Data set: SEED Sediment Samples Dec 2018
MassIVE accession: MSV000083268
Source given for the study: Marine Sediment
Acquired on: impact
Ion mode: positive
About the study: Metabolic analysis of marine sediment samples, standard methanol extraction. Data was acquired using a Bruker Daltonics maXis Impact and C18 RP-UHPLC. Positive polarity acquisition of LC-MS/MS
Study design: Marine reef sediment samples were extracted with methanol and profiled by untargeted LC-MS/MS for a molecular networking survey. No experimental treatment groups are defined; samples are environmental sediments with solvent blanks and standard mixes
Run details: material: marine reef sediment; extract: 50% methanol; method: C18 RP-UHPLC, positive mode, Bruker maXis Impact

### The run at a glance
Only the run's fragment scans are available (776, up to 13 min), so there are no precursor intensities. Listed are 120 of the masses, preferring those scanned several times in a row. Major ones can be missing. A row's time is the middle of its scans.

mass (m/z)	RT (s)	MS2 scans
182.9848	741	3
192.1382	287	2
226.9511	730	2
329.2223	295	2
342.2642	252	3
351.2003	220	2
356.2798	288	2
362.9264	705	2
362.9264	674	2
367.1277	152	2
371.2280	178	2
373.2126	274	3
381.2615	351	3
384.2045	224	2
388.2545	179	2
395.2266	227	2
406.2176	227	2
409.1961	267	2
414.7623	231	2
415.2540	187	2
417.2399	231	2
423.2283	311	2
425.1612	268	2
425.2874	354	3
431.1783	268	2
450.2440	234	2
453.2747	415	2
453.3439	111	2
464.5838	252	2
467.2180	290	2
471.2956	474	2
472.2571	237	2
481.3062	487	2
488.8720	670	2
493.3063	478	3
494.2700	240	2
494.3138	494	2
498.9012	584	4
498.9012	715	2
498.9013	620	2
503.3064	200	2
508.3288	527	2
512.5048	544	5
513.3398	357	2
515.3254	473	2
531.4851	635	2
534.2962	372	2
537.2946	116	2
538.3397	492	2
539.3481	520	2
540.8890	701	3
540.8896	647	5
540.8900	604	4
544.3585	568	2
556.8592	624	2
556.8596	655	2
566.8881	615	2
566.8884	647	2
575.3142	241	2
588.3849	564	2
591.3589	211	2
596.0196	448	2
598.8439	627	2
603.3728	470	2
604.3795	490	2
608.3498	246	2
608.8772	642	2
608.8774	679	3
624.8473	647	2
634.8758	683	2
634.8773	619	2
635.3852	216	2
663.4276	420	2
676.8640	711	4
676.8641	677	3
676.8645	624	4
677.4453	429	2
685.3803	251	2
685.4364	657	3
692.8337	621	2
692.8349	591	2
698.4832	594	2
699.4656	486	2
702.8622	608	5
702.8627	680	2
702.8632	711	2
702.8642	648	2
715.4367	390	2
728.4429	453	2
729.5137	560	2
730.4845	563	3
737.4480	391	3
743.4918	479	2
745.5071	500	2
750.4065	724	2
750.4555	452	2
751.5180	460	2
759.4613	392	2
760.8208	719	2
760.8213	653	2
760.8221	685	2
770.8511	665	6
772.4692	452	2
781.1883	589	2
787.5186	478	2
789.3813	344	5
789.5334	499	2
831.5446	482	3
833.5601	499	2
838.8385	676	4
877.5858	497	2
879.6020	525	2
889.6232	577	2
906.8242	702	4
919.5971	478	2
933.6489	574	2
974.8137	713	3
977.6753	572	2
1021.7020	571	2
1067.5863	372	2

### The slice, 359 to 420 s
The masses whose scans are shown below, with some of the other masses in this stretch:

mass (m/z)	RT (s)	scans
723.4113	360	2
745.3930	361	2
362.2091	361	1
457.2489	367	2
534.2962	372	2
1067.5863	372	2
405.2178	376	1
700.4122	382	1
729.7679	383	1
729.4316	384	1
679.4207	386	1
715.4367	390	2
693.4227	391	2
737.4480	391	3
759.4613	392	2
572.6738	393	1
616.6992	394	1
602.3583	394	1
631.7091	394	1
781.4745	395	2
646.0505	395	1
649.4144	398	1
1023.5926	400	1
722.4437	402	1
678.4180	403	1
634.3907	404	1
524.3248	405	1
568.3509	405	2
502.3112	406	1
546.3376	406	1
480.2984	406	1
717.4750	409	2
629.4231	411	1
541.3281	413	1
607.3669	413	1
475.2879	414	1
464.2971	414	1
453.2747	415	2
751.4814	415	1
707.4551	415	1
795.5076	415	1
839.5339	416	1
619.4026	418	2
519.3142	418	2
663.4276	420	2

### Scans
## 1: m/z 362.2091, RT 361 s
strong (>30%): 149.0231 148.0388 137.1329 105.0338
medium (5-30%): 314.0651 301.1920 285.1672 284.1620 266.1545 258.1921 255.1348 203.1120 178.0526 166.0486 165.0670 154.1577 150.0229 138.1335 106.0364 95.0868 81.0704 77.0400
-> Neutral losses: C6H6 to 284.1620. Formula candidates: C17H33NO5P+, score 0.52. Top candidate: [M+H]+ of C17H32NO5P. If C17H33NO5P+: assigned product ions: 301.1920 C16H30O3P+, 284.1620 C11H27NO5P+, 255.1348 C10H24O5P+, 165.0670 C6H14O3P+, 148.0388 C8H6NO2+, 137.1329 C10H17+, 105.0338 C7H5O+, 81.0704 C6H9+.

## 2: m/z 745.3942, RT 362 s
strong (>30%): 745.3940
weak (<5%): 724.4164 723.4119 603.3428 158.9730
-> Tentative composition C43H54N4NaO6+. Another ion of the same compound would help confirm this.

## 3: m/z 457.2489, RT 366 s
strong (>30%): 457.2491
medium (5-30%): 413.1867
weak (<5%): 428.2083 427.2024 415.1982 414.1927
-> Ion formula C29H33N2O3+; adduct and structure open. Likely class: Benzopyrans.
Ranked candidates:
  26% CCN(CC)c1ccc2c(-c3ccccc3C(=O)OC)c3ccc(=[N+](CC)CC)cc-3oc2c1 as [M]+
  4% CCN(CC)c1ccc2c(c1)Oc1cc(N(CC)CC)ccc1C21OC(=O)c2cc(C)ccc21 as [M+H]+
  70% not listed
Annotated peaks:
  m/z 413.1867 C26H25N2O3+ loss of C3H8
  m/z 427.2024 C27H27N2O3+ loss of C2H6
  m/z 457.2491 C29H33N2O3+ (precursor)

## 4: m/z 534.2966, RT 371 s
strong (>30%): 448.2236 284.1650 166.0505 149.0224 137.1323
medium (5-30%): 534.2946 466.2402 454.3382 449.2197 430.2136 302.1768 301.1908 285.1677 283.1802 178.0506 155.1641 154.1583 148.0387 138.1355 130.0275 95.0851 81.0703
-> Low-mass fragments fit 154.1583 C10H20N+, 137.1323 C10H17+, 95.0851 C7H11+, 81.0703 C6H9+.

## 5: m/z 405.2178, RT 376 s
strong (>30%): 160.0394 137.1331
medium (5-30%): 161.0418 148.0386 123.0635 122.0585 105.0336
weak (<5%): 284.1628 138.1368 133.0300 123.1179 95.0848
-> C25H29N2O3+; most likely C25H28N2O3 as [M+H]+. No structure assigned. A better scan would help confirm this.
Annotated peaks:
  m/z 105.0336 C7H5O+
  m/z 137.1331 C10H17+
  m/z 148.0386 C8H6NO2+
  m/z 160.0394 C9H6NO2+

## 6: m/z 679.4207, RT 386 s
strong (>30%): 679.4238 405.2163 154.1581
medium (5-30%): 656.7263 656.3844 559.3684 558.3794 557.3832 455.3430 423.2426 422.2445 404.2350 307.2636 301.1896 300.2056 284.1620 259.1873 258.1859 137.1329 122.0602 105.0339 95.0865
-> C42H55N4O4+; most likely C42H54N4O4 as [M+H]+. No structure assigned.
Annotated peaks:
  m/z 105.0339 C7H5O+
  m/z 122.0602 C7H8NO+
  m/z 137.1329 C10H17+
  m/z 154.1581 C10H20N+
  m/z 284.1620 C16H20N4O+•
  m/z 300.2056 C18H26N3O+
  m/z 301.1896 C18H25N2O2+
  m/z 307.2636 C20H35O2+
  m/z 404.2350 C27H32O3+•
  m/z 405.2163 C25H29N2O3+
  m/z 423.2426 C29H31N2O+
  m/z 455.3430 C32H43N2+
  m/z 557.3832 C35H49N4O2+
  m/z 558.3794 C36H50N2O3+•
  m/z 559.3684 C39H47N2O+
  m/z 679.4238 C42H55N4O4+ (precursor)

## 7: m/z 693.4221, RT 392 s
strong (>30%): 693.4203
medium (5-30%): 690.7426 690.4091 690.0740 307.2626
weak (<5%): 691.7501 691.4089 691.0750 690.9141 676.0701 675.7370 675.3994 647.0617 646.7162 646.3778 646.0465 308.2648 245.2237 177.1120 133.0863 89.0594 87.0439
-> Low-mass fragments fit 133.0863 C6H13O3+, 89.0594 C4H9O2+. Commonly read as 133.0863 (polyethylene glycol unit), though other structures fit.

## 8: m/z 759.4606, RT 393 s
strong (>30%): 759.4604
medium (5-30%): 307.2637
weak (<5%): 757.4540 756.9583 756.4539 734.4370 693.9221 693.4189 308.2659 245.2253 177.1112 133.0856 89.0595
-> Low-mass fragments fit 133.0856 C6H13O3+, 89.0595 C4H9O2+. Commonly read as 133.0856 (polyethylene glycol unit), though other structures fit.

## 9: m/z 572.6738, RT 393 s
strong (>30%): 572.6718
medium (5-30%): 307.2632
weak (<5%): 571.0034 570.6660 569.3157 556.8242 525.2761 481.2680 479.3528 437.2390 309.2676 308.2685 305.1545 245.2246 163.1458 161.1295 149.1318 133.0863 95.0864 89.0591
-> Low-mass fragments fit 149.1318 C11H17+, 133.0863 C6H13O3+, 89.0591 C4H9O2+. Commonly read as 133.0863 (polyethylene glycol unit), 89.0591 (polyethylene glycol unit), though other structures fit.

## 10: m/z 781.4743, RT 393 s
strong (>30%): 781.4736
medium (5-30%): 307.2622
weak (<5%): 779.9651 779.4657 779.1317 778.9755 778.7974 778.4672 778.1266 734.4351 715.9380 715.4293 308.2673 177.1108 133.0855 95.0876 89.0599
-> Tentative composition C42H69O13+. A better scan would help confirm this.

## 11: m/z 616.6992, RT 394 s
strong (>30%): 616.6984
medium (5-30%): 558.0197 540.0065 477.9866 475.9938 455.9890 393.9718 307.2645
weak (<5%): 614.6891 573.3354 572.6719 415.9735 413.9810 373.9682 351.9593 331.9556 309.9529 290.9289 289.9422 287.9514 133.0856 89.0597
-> Low-mass fragments fit 133.0856 C6H13O3+, 89.0597 C4H9O2+. Commonly read as 133.0856 (polyethylene glycol unit), though other structures fit.

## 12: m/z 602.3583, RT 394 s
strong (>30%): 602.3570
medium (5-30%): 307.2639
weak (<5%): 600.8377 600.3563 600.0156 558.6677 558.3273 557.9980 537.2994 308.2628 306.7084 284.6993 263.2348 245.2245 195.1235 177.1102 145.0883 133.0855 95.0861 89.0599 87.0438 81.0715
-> Low-mass fragments fit 133.0855 C6H13O3+, 89.0599 C4H9O2+, 87.0438 C4H7O2+. Commonly read as 89.0599 (polyethylene glycol unit), though other structures fit.

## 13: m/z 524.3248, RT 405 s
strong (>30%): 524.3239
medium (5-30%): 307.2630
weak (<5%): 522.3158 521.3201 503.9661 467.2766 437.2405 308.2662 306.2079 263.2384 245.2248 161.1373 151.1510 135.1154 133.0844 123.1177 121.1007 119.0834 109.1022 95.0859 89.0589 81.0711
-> Low-mass fragments fit 121.1007 C9H13+, 95.0859 C7H11+.

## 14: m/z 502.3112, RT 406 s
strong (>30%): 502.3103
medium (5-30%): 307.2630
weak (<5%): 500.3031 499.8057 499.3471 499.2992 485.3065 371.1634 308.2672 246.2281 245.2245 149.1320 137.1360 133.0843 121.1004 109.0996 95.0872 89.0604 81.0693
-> Low-mass fragments fit 149.1320 C11H17+, 121.1004 C9H13+, 81.0693 C6H9+.

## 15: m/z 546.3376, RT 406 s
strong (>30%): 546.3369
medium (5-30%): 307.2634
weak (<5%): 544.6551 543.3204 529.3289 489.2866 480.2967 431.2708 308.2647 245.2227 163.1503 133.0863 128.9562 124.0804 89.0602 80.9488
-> Low-mass fragments fit 133.0863 C6H13O3+, 89.0602 C4H9O2+. Commonly read as 133.0863 (polyethylene glycol unit), 89.0602 (polyethylene glycol unit), though other structures fit.

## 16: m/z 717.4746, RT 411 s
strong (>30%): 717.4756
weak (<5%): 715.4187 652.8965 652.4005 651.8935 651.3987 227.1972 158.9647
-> Tentative composition C44H66N2O4P+. A better scan would help confirm this.

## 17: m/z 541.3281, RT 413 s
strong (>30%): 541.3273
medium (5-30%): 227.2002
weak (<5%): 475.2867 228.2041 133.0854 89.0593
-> Low-mass fragments fit 133.0854 C6H13O3+, 89.0593 C4H9O2+. Formula candidates: C31H45N2O6+, score 0.09.

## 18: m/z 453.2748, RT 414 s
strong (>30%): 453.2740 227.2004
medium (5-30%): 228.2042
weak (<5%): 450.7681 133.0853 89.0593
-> [M+H]+ of C27H36N2O4; best candidate, uncertain: Repaglinide, CCOc1cc(CC(=O)NC(CC(C)C)c2ccccc2N2CCCCC2)ccc1C(=O)O. A better scan would help confirm this.
Ranked candidates for C27H36N2O4 [M+H]+:
  56% Repaglinide, CCOc1cc(CC(=O)NC(CC(C)C)c2ccccc2N2CCCCC2)ccc1C(=O)O
  44% not listed
Annotated peaks:
  m/z 227.2004 C14H27O2+

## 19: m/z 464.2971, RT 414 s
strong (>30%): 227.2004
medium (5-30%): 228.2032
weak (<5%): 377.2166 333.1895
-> Formula candidates: C21H42N3O8+, score 0.13.

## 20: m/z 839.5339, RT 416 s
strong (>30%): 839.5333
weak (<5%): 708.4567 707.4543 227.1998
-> [M+Na]+ of C40H80O16; a weak lead is CCCCCCCCCCCC(=O)OCCOCCOCCOCCOCCOCCOCCOCCOCCOCCOCCOCCOCCOCCO or something close to it.
Annotated peaks:
  m/z 227.1998 C14H27O2+
  m/z 707.4543 C34H68NaO13+
  m/z 839.5333 C40H80NaO16+ (precursor)

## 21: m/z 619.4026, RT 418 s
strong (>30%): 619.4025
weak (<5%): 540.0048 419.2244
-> Tentative composition C30H60NaO11+. A better scan would help confirm this.

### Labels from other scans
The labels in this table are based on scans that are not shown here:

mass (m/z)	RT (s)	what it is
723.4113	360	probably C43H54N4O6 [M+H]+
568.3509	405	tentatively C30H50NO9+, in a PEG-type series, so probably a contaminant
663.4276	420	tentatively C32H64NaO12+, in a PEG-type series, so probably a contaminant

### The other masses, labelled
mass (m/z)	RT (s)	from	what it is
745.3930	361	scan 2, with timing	probably [M+Na]+ of the molecule that gives 723.4113 (C43H54N4O6)
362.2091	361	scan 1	unlabelled
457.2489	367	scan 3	C29H33N2O3+
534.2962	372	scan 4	unlabelled
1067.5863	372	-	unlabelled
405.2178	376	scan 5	probably C25H28N2O3 [M+H]+
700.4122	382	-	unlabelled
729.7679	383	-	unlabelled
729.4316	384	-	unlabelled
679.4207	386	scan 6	probably C42H54N4O4 [M+H]+
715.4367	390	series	probably a PEG-type polymer or detergent, in a series with steps of C2H4O
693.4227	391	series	probably a PEG-type polymer or detergent, in a series with steps of C2H4O
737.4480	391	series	probably a PEG-type polymer or detergent, in a series with steps of C2H4O
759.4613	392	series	probably a PEG-type polymer or detergent, in a series with steps of C2H4O
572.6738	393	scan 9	unlabelled
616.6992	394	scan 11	unlabelled
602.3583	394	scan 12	unlabelled
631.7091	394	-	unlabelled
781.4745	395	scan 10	tentatively C42H69O13+, in a PEG-type series, so probably a contaminant
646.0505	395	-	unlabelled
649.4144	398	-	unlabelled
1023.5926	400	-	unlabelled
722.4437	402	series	probably a PEG-type polymer or detergent, in a series with steps of C2H4O
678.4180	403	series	probably a PEG-type polymer or detergent, in a series with steps of C2H4O
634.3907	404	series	probably a PEG-type polymer or detergent, in a series with steps of C2H4O
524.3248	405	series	probably a PEG-type polymer or detergent, in a series with steps of C2H4O
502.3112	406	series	probably a PEG-type polymer or detergent, in a series with steps of C2H4O
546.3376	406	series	probably a PEG-type polymer or detergent, in a series with steps of C2H4O
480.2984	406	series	probably a PEG-type polymer or detergent, in a series with steps of C2H4O
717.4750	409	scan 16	tentatively C44H66N2O4P+
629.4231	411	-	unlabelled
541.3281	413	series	probably a PEG-type polymer or detergent, in a series with steps of C2H4O
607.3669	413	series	probably a PEG-type polymer or detergent, in a series with steps of C2H4O
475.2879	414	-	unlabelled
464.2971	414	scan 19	unlabelled
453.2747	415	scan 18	tentatively Repaglinide, C27H36N2O4 [M+H]+
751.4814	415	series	probably a PEG-type polymer or detergent, in a series with steps of C2H4O
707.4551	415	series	probably a PEG-type polymer or detergent, in a series with steps of C2H4O
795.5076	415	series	probably a PEG-type polymer or detergent, in a series with steps of C2H4O
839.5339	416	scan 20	tentatively CCCCCCCCCCCC(=O)OCCOCCOCCOCCOCCOCCOCCOCCOCCOCCOCCOCCOCCOCCO or an isomer, C40H80O16 [M+Na]+, usually a lab contaminant
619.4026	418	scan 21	tentatively C30H60NaO11+, in a PEG-type series, so probably a contaminant
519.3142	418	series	probably a PEG-type polymer or detergent, in a series with steps of C2H4O

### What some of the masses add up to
- At 360 s, 2 masses probably come from one molecule, C43H54N4O6: 723.4113 [M+H]+ and 745.3930 [M+Na]+.